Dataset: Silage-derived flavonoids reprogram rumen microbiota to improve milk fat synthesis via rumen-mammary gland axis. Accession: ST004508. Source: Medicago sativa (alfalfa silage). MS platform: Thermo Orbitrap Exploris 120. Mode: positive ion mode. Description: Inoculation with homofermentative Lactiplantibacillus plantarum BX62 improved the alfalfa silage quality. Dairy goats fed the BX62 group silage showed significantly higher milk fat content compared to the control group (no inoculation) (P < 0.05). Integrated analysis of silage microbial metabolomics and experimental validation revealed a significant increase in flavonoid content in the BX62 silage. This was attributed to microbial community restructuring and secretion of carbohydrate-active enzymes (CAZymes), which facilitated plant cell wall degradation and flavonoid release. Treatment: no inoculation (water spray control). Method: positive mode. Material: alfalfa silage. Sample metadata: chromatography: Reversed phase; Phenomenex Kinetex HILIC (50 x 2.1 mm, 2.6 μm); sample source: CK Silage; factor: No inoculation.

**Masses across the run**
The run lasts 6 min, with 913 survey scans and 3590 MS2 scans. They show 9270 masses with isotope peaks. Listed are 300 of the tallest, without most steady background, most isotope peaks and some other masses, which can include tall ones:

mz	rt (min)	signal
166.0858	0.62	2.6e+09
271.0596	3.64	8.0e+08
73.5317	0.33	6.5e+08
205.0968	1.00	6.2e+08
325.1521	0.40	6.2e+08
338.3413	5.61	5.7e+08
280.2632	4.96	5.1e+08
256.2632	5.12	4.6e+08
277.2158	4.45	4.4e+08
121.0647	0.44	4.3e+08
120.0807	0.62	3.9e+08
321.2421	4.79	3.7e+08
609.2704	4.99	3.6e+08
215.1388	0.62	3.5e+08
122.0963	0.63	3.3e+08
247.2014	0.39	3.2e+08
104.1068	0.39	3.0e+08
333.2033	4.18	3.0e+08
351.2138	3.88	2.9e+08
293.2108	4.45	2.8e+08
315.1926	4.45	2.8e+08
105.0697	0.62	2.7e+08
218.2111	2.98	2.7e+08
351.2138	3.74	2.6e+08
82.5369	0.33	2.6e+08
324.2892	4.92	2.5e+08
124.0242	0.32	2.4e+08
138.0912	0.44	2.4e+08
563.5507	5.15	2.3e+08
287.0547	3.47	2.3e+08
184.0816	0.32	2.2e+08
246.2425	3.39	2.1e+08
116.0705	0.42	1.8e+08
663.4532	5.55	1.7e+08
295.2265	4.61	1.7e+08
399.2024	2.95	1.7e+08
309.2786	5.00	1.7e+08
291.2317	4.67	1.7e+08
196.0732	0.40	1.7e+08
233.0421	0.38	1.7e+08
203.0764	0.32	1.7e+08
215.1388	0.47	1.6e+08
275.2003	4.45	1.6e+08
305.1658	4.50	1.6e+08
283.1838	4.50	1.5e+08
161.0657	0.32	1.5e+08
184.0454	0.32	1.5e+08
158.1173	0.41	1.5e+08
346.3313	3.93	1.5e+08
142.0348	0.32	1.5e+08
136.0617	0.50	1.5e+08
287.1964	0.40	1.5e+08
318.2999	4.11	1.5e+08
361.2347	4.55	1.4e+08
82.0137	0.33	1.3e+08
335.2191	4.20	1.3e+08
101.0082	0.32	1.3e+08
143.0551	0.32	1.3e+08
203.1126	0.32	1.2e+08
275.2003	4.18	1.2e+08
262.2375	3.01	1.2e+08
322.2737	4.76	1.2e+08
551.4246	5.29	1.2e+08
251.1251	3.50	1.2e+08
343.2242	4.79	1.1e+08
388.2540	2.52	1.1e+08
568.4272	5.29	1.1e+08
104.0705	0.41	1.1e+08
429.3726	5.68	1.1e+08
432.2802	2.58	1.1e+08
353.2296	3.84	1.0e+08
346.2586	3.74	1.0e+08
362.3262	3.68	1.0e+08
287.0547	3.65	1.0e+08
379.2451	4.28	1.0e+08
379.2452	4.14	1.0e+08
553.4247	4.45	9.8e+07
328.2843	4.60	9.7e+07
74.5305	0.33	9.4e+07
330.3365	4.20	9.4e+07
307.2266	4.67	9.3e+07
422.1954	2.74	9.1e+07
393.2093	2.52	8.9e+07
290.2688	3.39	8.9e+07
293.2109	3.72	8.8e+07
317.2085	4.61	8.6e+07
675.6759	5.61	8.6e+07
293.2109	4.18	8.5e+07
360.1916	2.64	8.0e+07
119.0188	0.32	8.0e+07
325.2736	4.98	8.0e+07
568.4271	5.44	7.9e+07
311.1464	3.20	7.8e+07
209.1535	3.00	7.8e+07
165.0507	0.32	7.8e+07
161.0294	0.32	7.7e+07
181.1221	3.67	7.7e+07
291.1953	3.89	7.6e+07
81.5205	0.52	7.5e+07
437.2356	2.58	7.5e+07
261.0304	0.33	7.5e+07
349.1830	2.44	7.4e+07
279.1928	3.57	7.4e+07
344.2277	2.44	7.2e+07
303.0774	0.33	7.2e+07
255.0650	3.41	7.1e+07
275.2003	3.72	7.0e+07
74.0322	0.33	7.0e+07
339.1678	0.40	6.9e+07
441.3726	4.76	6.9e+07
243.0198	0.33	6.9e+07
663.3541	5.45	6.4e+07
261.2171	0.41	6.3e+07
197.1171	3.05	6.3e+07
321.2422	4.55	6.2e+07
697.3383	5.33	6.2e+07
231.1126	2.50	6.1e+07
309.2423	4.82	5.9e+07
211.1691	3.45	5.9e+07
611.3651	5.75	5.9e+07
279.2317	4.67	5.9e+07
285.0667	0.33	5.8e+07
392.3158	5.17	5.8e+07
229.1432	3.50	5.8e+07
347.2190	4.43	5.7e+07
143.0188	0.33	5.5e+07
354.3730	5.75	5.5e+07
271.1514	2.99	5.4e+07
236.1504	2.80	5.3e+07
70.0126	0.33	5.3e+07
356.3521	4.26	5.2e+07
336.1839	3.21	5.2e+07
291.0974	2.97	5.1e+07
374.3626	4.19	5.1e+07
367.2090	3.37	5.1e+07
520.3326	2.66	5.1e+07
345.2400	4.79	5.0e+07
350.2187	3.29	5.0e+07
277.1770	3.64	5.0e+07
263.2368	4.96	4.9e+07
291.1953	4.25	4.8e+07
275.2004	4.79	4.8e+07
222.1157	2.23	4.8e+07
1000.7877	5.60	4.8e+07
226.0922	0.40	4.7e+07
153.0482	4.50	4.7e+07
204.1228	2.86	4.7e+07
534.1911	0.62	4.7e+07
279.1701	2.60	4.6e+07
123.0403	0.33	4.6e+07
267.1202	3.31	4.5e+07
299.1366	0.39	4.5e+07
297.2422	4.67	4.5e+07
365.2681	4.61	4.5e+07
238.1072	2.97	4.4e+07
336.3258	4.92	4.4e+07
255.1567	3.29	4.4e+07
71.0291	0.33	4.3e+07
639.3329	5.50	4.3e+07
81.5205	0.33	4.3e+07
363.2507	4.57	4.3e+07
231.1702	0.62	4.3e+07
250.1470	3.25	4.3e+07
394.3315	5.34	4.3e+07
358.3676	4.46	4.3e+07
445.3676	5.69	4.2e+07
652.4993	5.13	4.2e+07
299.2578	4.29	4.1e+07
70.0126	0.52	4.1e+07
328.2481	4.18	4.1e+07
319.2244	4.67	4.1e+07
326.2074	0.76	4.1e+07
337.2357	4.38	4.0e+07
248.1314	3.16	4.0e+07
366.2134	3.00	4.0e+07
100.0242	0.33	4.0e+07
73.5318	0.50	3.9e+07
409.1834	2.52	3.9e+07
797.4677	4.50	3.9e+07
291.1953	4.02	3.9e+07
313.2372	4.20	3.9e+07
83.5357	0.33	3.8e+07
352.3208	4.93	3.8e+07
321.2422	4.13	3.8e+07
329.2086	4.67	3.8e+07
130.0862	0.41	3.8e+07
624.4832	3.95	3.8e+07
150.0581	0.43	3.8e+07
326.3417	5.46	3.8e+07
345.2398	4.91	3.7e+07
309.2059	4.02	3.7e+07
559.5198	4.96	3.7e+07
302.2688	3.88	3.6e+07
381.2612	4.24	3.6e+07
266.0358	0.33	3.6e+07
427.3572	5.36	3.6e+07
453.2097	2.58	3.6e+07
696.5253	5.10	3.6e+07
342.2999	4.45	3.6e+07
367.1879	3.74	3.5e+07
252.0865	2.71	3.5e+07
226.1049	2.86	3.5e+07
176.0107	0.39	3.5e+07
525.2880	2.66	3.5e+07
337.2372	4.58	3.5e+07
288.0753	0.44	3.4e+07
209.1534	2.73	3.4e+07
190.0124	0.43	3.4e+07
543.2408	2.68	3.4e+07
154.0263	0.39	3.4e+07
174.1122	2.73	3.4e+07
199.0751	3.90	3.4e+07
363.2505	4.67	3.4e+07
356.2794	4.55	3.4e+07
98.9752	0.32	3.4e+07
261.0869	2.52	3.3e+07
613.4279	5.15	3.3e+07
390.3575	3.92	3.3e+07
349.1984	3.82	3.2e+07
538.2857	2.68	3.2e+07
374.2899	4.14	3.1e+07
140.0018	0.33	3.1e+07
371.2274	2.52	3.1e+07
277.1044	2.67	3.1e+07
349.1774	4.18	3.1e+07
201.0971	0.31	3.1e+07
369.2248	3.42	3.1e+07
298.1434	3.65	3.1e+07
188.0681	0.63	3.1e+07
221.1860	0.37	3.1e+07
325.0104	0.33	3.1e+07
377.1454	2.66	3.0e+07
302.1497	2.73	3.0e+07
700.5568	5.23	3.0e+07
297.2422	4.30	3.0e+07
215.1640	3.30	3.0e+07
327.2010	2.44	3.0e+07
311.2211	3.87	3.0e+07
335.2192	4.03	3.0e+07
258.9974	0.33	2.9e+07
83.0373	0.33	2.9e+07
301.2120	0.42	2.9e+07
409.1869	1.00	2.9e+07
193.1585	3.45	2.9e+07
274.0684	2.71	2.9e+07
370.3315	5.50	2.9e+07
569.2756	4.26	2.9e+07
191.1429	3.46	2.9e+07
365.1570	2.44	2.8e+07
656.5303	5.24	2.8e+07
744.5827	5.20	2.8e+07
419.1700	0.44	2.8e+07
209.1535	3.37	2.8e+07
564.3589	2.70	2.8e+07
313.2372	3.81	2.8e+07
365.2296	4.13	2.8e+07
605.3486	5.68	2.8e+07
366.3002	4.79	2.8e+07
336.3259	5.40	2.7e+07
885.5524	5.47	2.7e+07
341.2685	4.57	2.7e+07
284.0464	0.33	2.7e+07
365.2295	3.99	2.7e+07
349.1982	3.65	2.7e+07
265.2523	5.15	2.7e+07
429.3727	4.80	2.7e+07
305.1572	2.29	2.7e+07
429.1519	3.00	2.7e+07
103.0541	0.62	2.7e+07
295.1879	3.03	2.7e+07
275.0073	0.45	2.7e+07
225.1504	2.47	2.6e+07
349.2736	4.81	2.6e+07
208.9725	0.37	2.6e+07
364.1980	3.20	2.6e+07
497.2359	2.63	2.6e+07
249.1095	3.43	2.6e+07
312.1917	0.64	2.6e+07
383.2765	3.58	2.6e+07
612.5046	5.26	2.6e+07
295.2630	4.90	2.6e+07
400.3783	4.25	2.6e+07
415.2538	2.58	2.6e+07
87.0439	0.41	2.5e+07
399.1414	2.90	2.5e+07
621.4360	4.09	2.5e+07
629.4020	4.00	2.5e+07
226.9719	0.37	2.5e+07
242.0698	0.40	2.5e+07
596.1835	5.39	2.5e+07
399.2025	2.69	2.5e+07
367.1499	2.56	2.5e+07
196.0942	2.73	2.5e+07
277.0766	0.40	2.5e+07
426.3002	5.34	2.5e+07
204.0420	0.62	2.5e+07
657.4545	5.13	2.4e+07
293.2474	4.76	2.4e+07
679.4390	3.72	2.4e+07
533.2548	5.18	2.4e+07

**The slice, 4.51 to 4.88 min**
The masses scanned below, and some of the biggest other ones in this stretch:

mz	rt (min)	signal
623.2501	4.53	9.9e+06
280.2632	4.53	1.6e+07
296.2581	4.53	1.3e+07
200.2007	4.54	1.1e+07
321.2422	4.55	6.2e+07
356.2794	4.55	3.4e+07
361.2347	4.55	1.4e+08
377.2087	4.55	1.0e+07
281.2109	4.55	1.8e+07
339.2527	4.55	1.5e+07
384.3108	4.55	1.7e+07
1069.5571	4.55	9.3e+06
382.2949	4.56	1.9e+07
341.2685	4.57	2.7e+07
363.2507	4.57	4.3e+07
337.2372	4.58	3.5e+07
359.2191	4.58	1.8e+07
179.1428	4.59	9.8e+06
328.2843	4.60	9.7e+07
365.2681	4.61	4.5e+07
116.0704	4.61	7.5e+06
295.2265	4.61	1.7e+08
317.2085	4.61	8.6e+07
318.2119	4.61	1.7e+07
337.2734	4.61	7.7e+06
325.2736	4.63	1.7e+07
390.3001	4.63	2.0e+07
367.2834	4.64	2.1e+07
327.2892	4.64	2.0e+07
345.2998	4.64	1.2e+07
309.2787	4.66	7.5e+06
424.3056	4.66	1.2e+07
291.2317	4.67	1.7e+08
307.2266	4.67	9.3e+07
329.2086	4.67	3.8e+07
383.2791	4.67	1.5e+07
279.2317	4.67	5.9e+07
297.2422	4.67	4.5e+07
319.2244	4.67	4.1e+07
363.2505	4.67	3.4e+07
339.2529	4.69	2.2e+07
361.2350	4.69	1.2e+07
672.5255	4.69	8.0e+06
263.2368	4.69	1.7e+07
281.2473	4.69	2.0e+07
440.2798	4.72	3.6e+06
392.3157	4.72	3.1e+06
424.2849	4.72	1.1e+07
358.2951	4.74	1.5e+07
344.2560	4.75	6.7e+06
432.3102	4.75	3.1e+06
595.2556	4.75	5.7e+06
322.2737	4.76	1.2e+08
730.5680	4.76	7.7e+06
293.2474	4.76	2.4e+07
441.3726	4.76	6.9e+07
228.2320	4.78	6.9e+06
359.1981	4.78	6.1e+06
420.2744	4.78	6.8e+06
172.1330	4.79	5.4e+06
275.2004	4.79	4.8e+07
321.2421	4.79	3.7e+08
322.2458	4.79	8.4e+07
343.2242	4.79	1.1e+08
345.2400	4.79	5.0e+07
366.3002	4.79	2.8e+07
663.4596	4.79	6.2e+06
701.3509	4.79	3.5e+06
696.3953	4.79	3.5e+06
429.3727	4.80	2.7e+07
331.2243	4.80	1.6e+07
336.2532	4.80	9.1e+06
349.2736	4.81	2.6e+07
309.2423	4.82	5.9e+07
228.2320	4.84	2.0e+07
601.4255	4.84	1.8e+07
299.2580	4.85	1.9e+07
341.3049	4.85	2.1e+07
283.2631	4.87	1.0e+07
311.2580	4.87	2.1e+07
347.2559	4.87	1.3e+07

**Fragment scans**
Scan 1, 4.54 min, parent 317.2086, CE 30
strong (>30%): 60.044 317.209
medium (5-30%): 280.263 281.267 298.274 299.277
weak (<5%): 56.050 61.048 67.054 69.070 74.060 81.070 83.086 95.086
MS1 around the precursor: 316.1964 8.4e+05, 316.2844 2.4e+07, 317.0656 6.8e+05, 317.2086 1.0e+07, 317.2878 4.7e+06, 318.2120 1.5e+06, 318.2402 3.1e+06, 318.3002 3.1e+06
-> Composition C18H30NaO3+; not identified further. Another ion of the same compound would help confirm this.

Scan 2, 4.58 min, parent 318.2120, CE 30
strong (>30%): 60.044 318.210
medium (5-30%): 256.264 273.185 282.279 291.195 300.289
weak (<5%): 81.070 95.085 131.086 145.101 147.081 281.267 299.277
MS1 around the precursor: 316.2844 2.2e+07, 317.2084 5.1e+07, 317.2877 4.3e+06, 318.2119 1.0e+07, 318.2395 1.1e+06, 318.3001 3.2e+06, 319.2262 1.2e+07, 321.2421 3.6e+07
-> Small ions: 95.085 C7H11+, 81.070 C6H9+, 60.044 C2H6NO+.

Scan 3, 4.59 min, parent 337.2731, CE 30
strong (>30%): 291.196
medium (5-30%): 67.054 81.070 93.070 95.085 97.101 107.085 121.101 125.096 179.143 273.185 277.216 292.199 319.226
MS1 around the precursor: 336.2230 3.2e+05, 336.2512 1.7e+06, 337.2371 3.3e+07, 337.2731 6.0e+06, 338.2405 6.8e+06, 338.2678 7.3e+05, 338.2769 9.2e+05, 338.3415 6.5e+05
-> Composition C21H37O3+; not identified further. Much of the strong signal is not assigned to this ion. The spectrum may be mixed.

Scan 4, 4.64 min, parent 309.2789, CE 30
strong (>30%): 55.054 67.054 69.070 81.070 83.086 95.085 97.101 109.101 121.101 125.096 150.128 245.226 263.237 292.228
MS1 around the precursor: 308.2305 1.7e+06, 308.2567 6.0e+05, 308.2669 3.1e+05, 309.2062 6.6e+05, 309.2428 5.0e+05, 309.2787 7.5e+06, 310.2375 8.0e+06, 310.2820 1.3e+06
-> C20H36O2, [M+H]+: FA 18:2 ethyl ester or an isomer (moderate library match). Double-bond position and branching are not determined.
Peak assignments:
81.070 C6H9+
83.086 C6H11+
95.085 C7H11+
97.101 C7H13+
109.101 C8H13+
121.101 C9H13+
125.096 C8H13O+
245.226 C18H29+
263.237 C18H31O+

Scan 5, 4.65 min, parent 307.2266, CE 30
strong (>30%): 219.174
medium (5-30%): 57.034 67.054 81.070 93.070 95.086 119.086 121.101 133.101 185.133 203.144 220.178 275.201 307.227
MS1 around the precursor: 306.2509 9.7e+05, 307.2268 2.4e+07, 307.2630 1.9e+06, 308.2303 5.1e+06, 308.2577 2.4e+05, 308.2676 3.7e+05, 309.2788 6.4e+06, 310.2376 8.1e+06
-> Composition C19H31O3+; not identified further.
Peak assignments:
57.034 C3H5O+
67.054 C5H7+
81.070 C6H9+
93.070 C7H9+
95.086 C7H11+
119.086 C9H11+
121.101 C9H13+
133.101 C10H13+
203.144 C14H19O+
219.174 C15H23O+
275.201 C18H27O2+
307.227 C19H31O3+ (precursor)

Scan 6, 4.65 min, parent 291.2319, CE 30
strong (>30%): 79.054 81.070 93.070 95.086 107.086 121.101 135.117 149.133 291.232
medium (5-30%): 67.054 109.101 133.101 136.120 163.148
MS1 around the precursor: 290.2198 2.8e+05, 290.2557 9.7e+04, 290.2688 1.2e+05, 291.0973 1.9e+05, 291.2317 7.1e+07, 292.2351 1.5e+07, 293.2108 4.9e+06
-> Composition C19H31O2+; not identified further.
Peak assignments:
67.054 C5H7+
79.054 C6H7+
81.070 C6H9+
93.070 C7H9+
95.086 C7H11+
107.086 C8H11+
109.101 C8H13+
121.101 C9H13+
133.101 C10H13+
135.117 C10H15+
149.133 C11H17+
163.148 C12H19+
291.232 C19H31O2+ (precursor)

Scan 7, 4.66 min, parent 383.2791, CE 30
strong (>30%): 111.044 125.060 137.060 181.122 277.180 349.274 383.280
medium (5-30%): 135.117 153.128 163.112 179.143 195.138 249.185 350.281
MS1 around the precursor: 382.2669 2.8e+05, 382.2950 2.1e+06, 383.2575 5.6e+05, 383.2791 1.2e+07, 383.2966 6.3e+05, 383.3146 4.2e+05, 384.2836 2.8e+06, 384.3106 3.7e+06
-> Ion C22H39O5+, likely [M+H]+ of C22H38O5; structure open.
Peak assignments:
111.044 C6H7O2+
125.060 C7H9O2+
135.117 C10H15+
137.060 C8H9O2+
153.128 C10H17O+
163.112 C11H15O+
179.143 C12H19O+
181.122 C11H17O2+
195.138 C12H19O2+
249.185 C16H25O2+
383.280 C22H39O5+ (precursor)

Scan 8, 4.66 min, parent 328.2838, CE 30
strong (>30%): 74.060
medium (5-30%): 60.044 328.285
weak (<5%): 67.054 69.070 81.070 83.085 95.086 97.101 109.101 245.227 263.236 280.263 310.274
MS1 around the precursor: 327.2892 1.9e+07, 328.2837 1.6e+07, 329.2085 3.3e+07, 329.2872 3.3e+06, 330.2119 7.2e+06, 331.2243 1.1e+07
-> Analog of 3-hydroxyhexadecanoyl serine (CCCCCCCCCCCCCC(O)CC(=O)NC(CO)C(=O)O); mass difference -31.9898, -O2. 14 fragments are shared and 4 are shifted. So [M+H]+ of C19H37NO3. Likely change: two oxygens fewer. Treat the relationship as a lead only.
Peak assignments:
60.044 C2H6NO+
67.054 C5H7+
69.070 C5H9+
74.060 C3H8NO+
81.070 C6H9+
83.085 C6H11+
95.086 C7H11+
97.101 C7H13+
109.101 C8H13+
310.274 C19H36NO2+
328.285 C19H38NO3+ (precursor)

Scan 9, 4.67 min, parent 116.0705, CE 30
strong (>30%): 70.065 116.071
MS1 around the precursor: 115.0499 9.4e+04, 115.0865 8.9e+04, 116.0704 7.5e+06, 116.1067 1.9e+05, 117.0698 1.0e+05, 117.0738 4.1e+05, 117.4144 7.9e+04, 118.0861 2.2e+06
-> Proline, O=C(O)C1CCCN1; C5H9NO2, [M+H]+. No standard was run.
Peak assignments:
70.065 C4H8N+ pyrrolinium (proline/pyrrolidine immonium)
116.071 C5H10NO2+ (precursor)
Structure candidates for C5H9NO2 [M+H]+, most likely first:
Proline, O=C(O)C1CCCN1, p=92%
not listed, p=8%

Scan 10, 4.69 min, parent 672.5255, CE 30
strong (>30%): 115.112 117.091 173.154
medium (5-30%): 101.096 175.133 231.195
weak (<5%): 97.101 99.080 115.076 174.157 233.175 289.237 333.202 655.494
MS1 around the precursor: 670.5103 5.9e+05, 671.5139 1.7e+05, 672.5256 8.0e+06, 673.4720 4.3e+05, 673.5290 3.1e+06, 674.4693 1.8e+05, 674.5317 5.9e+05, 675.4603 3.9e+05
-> Ion C34H74NO11+, likely [M+NH4]+ of C34H70O11; structure open.
Peak assignments:
97.101 C7H13+
101.096 C6H13O+
115.112 C7H15O+
117.091 C6H13O2+
173.154 C10H21O2+
175.133 C9H19O3+
231.195 C13H27O3+
Structure candidates for C34H70O11 [M+NH4]+, most likely first:
CCCCOC(C)COC(C)COC(C)COC(C)COC(C)COC(C)COC(C)COC(C)COC(C)COC(C)CO, p=15%
CCCCOCC(C)OCC(C)OCC(C)OCC(C)OCC(C)OCC(C)OCC(C)OCC(C)OCC(C)OCC(C)O (in silico), p=12%
not listed, p=73%

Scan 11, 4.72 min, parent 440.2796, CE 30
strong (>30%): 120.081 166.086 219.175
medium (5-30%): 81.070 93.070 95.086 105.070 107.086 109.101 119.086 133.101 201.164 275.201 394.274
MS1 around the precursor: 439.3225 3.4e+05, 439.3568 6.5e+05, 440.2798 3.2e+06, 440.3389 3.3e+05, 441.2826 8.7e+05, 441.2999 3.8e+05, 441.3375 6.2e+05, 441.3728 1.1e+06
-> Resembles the [M+H]+ spectrum of FA 18:3 amide of phenylalanine (m/z 426.3003); the precursor differs by +O -H2. 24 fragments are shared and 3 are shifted. Likely C27H37NO4, observed as [M+H]+. The scaffold is a hypothesis.
Peak assignments:
81.070 C6H9+
93.070 C7H9+
95.086 C7H11+
105.070 C8H9+
107.086 C8H11+
109.101 C8H13+
119.086 C9H11+
120.081 C8H10N+
133.101 C10H13+
166.086 C9H12NO2+
275.201 C18H27O2+
394.274 C26H36NO2+

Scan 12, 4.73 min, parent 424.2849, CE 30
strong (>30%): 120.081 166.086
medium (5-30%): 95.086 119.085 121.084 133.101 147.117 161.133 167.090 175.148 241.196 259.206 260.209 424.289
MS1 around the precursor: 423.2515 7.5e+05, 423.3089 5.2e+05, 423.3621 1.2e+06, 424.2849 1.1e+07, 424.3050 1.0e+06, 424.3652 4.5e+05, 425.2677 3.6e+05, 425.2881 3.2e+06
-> Ion C27H38NO3+, likely [M+H]+ of C27H37NO3; structure open. Likely class: Carboxylic acids and derivatives.
Peak assignments:
95.086 C7H11+
119.085 C9H11+
120.081 C8H10N+
133.101 C10H13+
147.117 C11H15+
161.133 C12H17+
166.086 C9H12NO2+
175.148 C13H19+
241.196 C18H25+
259.206 C18H27O+
424.289 C27H38NO3+ (precursor)

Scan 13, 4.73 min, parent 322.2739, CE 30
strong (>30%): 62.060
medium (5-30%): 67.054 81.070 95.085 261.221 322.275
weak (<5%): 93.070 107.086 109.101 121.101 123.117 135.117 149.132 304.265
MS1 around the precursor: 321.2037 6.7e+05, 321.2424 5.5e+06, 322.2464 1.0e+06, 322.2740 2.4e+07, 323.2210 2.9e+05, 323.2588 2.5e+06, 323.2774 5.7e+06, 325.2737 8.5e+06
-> Composition C20H36NO2+; not identified further.
Peak assignments:
62.060 C2H8NO+
67.054 C5H7+
81.070 C6H9+
93.070 C7H9+
95.085 C7H11+
109.101 C8H13+
121.101 C9H13+
261.221 C18H29O+
322.275 C20H36NO2+ (precursor)

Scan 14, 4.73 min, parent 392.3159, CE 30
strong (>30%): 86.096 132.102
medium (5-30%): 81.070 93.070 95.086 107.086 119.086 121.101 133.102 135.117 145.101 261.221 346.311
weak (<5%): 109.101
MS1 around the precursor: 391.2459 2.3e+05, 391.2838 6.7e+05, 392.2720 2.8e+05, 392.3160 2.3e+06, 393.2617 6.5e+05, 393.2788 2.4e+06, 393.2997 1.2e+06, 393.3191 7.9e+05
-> FA 18:3 amide of leucine, C24H41NO3, [M+H]+ (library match). The chain is known only by its carbons and double bonds. Belongs to N-acyl amide.
Peak assignments:
81.070 C6H9+
86.096 C5H12N+
93.070 C7H9+
95.086 C7H11+
107.086 C8H11+
109.101 C8H13+
119.086 C9H11+
121.101 C9H13+
132.102 C6H14NO2+
133.102 C10H13+
135.117 C10H15+
145.101 C11H13+
261.221 C18H29O+
346.311 C23H40NO+

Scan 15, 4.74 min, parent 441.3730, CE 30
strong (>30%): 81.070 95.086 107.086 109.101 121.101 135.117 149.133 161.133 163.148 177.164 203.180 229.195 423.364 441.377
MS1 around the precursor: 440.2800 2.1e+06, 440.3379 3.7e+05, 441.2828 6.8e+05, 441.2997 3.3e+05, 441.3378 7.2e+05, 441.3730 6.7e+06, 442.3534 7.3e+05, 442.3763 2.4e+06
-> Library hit: Soyaspongenol C; C30H48O2; [M+H]+; CC1(C)C=CC2(C)CCC3(C)C(=CCC4C5(C)CCC(O)C(C)(CO)C5CCC43C)C2C1. A positional isomer or stereoisomer could give the same spectrum. Class: Lipids and lipid-like molecules / Prenol lipids.
Peak assignments:
81.070 C6H9+
95.086 C7H11+
107.086 C8H11+
109.101 C8H13+
121.101 C9H13+
135.117 C10H15+
149.133 C11H17+
161.133 C12H17+
163.148 C12H19+
177.164 C13H21+
203.180 C15H23+
229.195 C17H25+
441.377 C30H49O2+ (precursor)

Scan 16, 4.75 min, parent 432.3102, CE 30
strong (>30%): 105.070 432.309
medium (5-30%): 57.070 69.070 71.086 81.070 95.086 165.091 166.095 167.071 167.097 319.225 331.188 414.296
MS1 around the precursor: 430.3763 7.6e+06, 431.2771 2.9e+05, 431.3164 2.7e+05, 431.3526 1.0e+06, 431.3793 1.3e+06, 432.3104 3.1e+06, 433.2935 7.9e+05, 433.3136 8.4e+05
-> Ion formula probably C24H43NNaO4+.
Peak assignments:
57.070 C4H9+
69.070 C5H9+
71.086 C5H11+
81.070 C6H9+
95.086 C7H11+
105.070 C8H9+
165.091 C10H13O2+
167.071 C9H11O3+
319.225 C18H32NaO3+
331.188 C18H28NaO4+
432.309 C24H43NNaO4+ (precursor)

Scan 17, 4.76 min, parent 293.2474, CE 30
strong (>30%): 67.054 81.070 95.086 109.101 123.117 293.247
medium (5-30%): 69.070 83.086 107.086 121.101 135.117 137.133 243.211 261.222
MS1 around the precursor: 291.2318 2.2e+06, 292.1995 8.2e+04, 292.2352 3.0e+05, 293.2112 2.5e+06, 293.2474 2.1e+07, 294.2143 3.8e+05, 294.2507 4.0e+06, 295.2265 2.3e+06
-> A weak lead: FA 18:3 methyl ester, C19H32O2, [M+H]+.
Peak assignments:
67.054 C5H7+
69.070 C5H9+
81.070 C6H9+
83.086 C6H11+
95.086 C7H11+
107.086 C8H11+
109.101 C8H13+
121.101 C9H13+
123.117 C9H15+
135.117 C10H15+
137.133 C10H17+
243.211 C18H27+
261.222 C18H29O+
293.247 C19H33O2+ (precursor)

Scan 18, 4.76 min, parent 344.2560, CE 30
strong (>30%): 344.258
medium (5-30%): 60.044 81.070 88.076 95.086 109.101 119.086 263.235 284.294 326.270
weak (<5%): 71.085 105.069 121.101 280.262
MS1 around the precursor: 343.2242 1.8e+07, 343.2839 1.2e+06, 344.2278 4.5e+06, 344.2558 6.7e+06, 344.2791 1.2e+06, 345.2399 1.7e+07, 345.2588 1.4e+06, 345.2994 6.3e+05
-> Composition C20H35NNaO2+; not identified further. Another ion of the same compound would help confirm this.
Peak assignments:
60.044 C2H6NO+
71.085 C5H11+
81.070 C6H9+
88.076 C4H10NO+
95.086 C7H11+
105.069 C8H9+
109.101 C8H13+
119.086 C9H11+
121.101 C9H13+
263.235 C16H32NaO+
344.258 C20H35NNaO2+ (precursor)

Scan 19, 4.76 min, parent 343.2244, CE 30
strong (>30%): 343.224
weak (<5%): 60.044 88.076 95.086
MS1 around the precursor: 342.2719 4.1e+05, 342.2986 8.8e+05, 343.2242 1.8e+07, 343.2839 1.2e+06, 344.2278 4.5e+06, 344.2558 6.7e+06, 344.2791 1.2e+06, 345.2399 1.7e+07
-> Composition C20H32NaO3+; not identified further. Another ion of the same compound would help confirm this.

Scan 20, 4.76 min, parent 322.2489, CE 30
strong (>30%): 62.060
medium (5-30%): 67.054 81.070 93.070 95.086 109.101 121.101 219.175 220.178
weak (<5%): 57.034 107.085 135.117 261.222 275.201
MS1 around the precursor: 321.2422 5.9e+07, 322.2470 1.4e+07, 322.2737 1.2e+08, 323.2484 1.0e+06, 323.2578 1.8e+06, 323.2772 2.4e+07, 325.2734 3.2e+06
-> Ion formula probably C18H32N3O2+. The call may need more than this one scan. The spectrum may be mixed.
Peak assignments:
57.034 C3H5O+
62.060 C2H8NO+
67.054 C5H7+
81.070 C6H9+
93.070 C7H9+
95.086 C7H11+
107.085 C8H11+
109.101 C8H13+
121.101 C9H13+
135.117 C10H15+
219.175 C15H23O+

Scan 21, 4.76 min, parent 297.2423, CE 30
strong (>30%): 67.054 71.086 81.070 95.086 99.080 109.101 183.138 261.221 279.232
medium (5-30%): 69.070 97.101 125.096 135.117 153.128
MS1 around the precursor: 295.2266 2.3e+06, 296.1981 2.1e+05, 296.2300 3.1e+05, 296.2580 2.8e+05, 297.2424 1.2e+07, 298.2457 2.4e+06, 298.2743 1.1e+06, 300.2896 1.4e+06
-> Composition C18H33O3+; not identified further.
Peak assignments:
67.054 C5H7+
69.070 C5H9+
71.086 C5H11+
81.070 C6H9+
95.086 C7H11+
97.101 C7H13+
99.080 C6H11O+
109.101 C8H13+
125.096 C8H13O+
135.117 C10H15+
153.128 C10H17O+
183.138 C11H19O2+
261.221 C18H29O+
279.232 C18H31O2+

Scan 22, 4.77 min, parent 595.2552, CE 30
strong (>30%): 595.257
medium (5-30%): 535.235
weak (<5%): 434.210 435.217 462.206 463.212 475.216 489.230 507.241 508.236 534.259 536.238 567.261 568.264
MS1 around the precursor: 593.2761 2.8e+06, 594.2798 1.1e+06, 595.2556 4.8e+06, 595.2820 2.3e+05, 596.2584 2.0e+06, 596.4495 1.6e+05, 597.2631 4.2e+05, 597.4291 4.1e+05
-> Losses from the precursor: CO to 567.261, C2H4O2 to 535.235.

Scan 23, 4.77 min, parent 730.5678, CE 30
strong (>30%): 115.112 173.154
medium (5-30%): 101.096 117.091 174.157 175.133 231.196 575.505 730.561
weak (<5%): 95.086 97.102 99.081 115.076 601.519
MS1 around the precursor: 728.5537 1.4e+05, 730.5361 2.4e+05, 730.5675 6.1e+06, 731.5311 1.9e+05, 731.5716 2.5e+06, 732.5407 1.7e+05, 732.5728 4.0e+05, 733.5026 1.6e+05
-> Ion C37H80NO12+, likely [M+NH4]+ of C37H76O12; structure open. Likely class: Organooxygen compounds.
Peak assignments:
95.086 C7H11+
101.096 C6H13O+
115.076 C6H11O2+
115.112 C7H15O+
117.091 C6H13O2+
173.154 C10H21O2+
175.133 C9H19O3+
730.561 C37H80NO12+ (precursor)
Structure candidates for C37H76O12 [M+NH4]+, most likely first:
CCCCOCC(C)OCC(C)OCC(C)OCC(C)OCC(C)OCC(C)OCC(C)OCC(C)OCC(C)OCC(C)OCC(C)O, p=38%
CCCCOC(C)COC(C)COC(C)COC(C)COC(C)COC(C)COC(C)COC(C)COC(C)COC(C)COC(C)CO, p=13%
CCCCOCCCOCCCOCCCOCCCOCCCOCCCOCCCOCCCOCCCOCCCOCCCO, p=3%
not listed, p=46%

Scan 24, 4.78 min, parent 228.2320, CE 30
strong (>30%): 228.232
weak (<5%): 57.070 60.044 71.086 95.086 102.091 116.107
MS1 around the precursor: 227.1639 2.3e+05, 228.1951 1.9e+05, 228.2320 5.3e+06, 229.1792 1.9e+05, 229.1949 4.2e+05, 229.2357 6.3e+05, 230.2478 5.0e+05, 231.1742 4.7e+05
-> Ion C14H30NO+, likely [M+H]+ of C14H29NO; structure open.
Peak assignments:
57.070 C4H9+
60.044 C2H6NO+
71.086 C5H11+
95.086 C7H11+
102.091 C5H12NO+
116.107 C6H14NO+
228.232 C14H30NO+ (precursor)

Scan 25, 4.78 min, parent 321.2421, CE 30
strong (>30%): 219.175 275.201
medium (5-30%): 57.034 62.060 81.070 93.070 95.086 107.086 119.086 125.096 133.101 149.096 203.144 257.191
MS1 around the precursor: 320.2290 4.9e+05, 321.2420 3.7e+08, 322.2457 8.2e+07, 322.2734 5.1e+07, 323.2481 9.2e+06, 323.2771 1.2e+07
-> Elutes with scan 19, and together they fit one molecule, C20H32O3, as [M+Na]+ there and [M+H]+ here. That would make the ion C20H33O3+.
Peak assignments:
57.034 C3H5O+
81.070 C6H9+
93.070 C7H9+
95.086 C7H11+
107.086 C8H11+
119.086 C9H11+
125.096 C8H13O+
133.101 C10H13+
149.096 C10H13O+
203.144 C14H19O+
219.175 C15H23O+
257.191 C18H25O+
275.201 C18H27O2+

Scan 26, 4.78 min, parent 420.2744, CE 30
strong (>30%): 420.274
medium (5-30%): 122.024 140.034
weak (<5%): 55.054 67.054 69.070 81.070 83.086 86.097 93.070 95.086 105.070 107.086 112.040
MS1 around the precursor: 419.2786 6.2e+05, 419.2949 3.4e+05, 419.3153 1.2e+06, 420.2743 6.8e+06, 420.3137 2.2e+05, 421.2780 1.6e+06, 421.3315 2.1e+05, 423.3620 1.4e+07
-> Ion formula probably C24H38NO5+.
Peak assignments:
55.054 C4H7+
67.054 C5H7+
69.070 C5H9+
81.070 C6H9+
83.086 C6H11+
86.097 C5H12N+
93.070 C7H9+
95.086 C7H11+
105.070 C8H9+
107.086 C8H11+
112.040 C5H6NO2+
122.024 C6H4NO2+
140.034 C6H6NO3+
420.274 C24H38NO5+ (precursor)

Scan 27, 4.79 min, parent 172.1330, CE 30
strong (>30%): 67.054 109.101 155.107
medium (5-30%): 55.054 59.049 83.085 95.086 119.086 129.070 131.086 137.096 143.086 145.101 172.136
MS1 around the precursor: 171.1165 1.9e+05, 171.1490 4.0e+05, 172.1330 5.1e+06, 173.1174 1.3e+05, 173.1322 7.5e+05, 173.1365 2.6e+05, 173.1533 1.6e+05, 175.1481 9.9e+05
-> Composition C9H18NO2+; not identified further.
Peak assignments:
55.054 C4H7+
59.049 C3H7O+
67.054 C5H7+
83.085 C6H11+
95.086 C7H11+
109.101 C8H13+
119.086 C9H11+
137.096 C9H13O+
155.107 C9H15O2+

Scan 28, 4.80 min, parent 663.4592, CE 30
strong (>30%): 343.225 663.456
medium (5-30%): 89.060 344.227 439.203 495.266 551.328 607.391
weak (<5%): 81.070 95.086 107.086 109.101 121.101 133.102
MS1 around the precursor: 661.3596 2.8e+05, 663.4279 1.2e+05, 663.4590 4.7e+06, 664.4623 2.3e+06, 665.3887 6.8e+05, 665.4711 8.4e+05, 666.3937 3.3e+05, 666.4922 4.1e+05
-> Comes out with scan 19, and together they fit one molecule, C20H32O3, as [M+Na]+ there and [2M+Na]+ here. Without that clue: Tentative formulas, best first: C35H68O9P+, score 0.61. If right, neutral C35H67O9P, [M+H]+. Assuming C35H68O9P+: assigned ions: 343.225 C15H36O6P+, 133.102 C10H13+, 109.101 C8H13+, 107.086 C8H11+, 95.086 C7H11+, 81.070 C6H9+.

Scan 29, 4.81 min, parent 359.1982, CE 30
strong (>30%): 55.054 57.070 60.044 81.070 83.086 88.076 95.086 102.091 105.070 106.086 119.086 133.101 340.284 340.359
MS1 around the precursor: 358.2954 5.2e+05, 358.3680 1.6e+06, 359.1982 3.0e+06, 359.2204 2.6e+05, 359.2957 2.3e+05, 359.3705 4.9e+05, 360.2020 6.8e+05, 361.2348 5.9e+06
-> Elutes with scan 19, and together they fit one molecule, C20H32O3, as [M+Na]+ there and [M+K]+ here. From this scan alone: Small ions: 133.101 C10H13+, 119.086 C9H11+, 106.086 C4H12NO2+, 105.070 C8H9+, 102.091 C5H12NO+, 95.086 C7H11+, 88.076 C4H10NO+, 83.086 C6H11+, 81.070 C6H9+, 60.044 C2H6NO+, 57.070 C4H9+, 55.054 C4H7+.

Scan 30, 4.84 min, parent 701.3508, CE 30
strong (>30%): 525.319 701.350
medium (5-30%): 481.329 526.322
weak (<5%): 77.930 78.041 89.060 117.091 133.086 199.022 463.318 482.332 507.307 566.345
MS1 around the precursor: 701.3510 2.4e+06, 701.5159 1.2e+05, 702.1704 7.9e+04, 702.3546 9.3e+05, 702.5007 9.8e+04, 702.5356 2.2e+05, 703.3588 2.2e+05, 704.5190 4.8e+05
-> Ion C36H54NaO12+, likely [M+Na]+ of C36H54O12; structure open.
Peak assignments:
199.022 C6H8NaO6+
481.329 C29H46NaO4+
525.319 C30H46NaO6+
701.350 C36H54NaO12+ (precursor)

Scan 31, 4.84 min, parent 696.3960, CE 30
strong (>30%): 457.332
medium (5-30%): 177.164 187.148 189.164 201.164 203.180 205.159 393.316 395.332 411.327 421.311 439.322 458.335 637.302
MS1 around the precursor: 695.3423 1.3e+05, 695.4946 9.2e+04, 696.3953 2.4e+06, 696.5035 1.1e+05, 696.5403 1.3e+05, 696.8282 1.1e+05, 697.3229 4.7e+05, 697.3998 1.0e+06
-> Comes out with scan 30, and together they fit one molecule, C36H54O12, as [M+Na]+ there and [M+NH4]+ here. Likely Medicagenic acid 3-O-b-glucuronide, CC1(C)CCC2(C(=O)O)CCC3(C)C(=CCC4C5(C)CC(O)C(OC6OC(C(=O)O)C(O)C(O)C6O)C(C)(C(=O)O)C5CCC43C)C2C1 or a close isomer (C36H54O12, [M+NH4]+).
Peak assignments:
177.164 C13H21+
187.148 C14H19+
189.164 C14H21+
201.164 C15H21+
203.180 C15H23+
205.159 C14H21O+
393.316 C28H41O+
411.327 C28H43O2+
421.311 C29H41O2+
439.322 C29H43O3+
457.332 C29H45O4+
Structure candidates for C36H54O12 [M+NH4]+, most likely first:
Medicagenic acid 3-O-b-glucuronide, CC1(C)CCC2(C(=O)O)CCC3(C)C(=CCC4C5(C)CC(O)C(OC6OC(C(=O)O)C(O)C(O)C6O)C(C)(C(=O)O)C5CCC43C)C2C1, p=10%
not listed, p=90%

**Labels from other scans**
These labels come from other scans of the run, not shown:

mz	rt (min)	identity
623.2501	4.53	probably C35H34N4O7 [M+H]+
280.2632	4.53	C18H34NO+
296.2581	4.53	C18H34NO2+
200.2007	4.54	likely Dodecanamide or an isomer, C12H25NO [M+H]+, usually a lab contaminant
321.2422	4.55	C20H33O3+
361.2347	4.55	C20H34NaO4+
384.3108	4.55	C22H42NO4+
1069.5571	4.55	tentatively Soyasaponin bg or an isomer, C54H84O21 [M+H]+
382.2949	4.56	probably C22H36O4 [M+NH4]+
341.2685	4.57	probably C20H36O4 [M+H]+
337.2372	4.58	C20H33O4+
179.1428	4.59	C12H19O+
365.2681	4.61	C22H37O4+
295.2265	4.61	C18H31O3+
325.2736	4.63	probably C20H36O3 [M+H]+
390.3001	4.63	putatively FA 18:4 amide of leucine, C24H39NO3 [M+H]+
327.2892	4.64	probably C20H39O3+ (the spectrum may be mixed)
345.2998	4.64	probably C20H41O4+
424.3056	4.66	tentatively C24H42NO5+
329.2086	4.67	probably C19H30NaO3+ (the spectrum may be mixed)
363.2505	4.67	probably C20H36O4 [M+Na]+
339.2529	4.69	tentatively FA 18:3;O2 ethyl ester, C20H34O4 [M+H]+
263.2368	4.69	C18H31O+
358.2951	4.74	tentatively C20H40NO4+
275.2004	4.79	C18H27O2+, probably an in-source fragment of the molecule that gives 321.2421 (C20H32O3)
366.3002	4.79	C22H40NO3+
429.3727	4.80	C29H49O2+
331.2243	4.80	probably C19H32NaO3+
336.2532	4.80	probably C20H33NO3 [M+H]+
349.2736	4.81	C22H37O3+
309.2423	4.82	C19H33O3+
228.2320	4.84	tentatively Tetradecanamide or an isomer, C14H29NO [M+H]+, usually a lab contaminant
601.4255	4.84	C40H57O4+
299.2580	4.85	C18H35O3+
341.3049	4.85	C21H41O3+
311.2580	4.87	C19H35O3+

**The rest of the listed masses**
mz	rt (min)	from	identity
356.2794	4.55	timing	probably [M+NH4]+ of the molecule that gives 361.2347 (C20H34O4)
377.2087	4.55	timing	probably [M+K]+ of the molecule that gives 361.2347 (C20H34O4)
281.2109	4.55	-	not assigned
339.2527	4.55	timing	probably [M+H]+ of the molecule that gives 361.2347 (C20H34O4)
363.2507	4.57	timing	probably [M+Na]+ of the molecule that gives 341.2685 (C20H36O4)
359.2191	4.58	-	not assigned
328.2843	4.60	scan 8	probably C19H37NO3 [M+H]+
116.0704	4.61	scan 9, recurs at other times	Proline, C5H9NO2 [M+H]+ (perhaps background, or a peak's tail)
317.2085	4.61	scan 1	probably C18H30NaO3+
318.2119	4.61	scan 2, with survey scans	probably an isotope peak of 317.2085
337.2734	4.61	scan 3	probably C21H37O3+ (the spectrum may be mixed)
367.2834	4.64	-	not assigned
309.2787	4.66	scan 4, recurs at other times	tentatively FA 18:2 ethyl ester or an isomer, C20H36O2 [M+H]+ (perhaps background, or a peak's tail)
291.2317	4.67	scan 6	C19H31O2+
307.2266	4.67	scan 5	C19H31O3+
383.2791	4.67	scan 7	probably C22H38O5 [M+H]+
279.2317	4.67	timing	probably [M+H-H2O]+ of the molecule that gives 297.2422 (C18H32O3)
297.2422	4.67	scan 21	C18H33O3+, which with 319.2244 and 279.2317 fits [M+H]+ of C18H32O3
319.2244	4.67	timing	probably [M+Na]+ of the molecule that gives 297.2422 (C18H32O3)
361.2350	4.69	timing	probably [M+Na]+ of the molecule that gives 339.2529 (tentatively FA 18:3;O2 ethyl ester)
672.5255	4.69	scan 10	probably C34H70O11 [M+NH4]+
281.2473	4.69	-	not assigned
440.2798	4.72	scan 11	probably C27H37NO4 [M+H]+
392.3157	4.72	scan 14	putatively FA 18:3 amide of leucine, C24H41NO3 [M+H]+
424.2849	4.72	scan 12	probably C27H37NO3 [M+H]+
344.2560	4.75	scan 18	probably C20H35NNaO2+
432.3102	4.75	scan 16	tentatively C24H43NNaO4+
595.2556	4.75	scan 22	not assigned
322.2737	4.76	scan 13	C20H36NO2+
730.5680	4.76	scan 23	probably C37H76O12 [M+NH4]+
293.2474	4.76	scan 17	tentatively FA 18:3 methyl ester, C19H32O2 [M+H]+
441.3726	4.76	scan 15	putatively Soyaspongenol C, C30H48O2 [M+H]+
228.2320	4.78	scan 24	probably C14H29NO [M+H]+
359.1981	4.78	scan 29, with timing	probably [M+K]+ of the molecule that gives 321.2421 (C20H32O3)
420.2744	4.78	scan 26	tentatively C24H38NO5+
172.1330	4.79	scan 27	C9H18NO2+
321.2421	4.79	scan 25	C20H33O3+, which with 343.2242, 359.1981, 663.4596 and 275.2004 fits [M+H]+ of C20H32O3
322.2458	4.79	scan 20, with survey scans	probably an isotope peak of 321.2421, and not the ion that its scan alone suggests
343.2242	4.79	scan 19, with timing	probably [M+Na]+ of the molecule that gives 321.2421 (C20H32O3)
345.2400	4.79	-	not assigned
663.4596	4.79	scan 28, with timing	probably [2M+Na]+ of the molecule that gives 321.2421 (C20H32O3)
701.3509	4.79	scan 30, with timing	probably [M+Na]+ of the molecule that gives 696.3953 (likely Medicagenic acid 3-O-b-glucuronide or an isomer)
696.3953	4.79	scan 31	likely Medicagenic acid 3-O-b-glucuronide or an isomer, C36H54O12 [M+NH4]+
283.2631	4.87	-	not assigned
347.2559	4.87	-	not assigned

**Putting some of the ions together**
- At 4.55 min, 4 masses probably come from one molecule, C20H34O4: 361.2347 [M+Na]+, 339.2527 [M+H]+, 356.2794 [M+NH4]+ and 377.2087 [M+K]+.
- At 4.57 min, 2 masses probably come from one molecule, C20H36O4: 341.2685 [M+H]+ and 363.2507 [M+Na]+.
- At 4.67 min, 3 masses probably come from one molecule, C18H32O3: 297.2422 [M+H]+, 319.2244 [M+Na]+ and 279.2317 [M+H-H2O]+.
- At 4.69 min, 2 masses probably come from one molecule, tentatively FA 18:3;O2 ethyl ester (C20H34O4): 339.2529 [M+H]+ and 361.2350 [M+Na]+.
- At 4.79 min, 5 masses probably come from one molecule, C20H32O3: 321.2421 [M+H]+, 343.2242 [M+Na]+, 359.1981 [M+K]+, 663.4596 [2M+Na]+ and 275.2004 fragment.
- At 4.79 min, 2 masses probably come from one molecule, likely Medicagenic acid 3-O-b-glucuronide or an isomer (C36H54O12): 696.3953 [M+NH4]+ and 701.3509 [M+Na]+.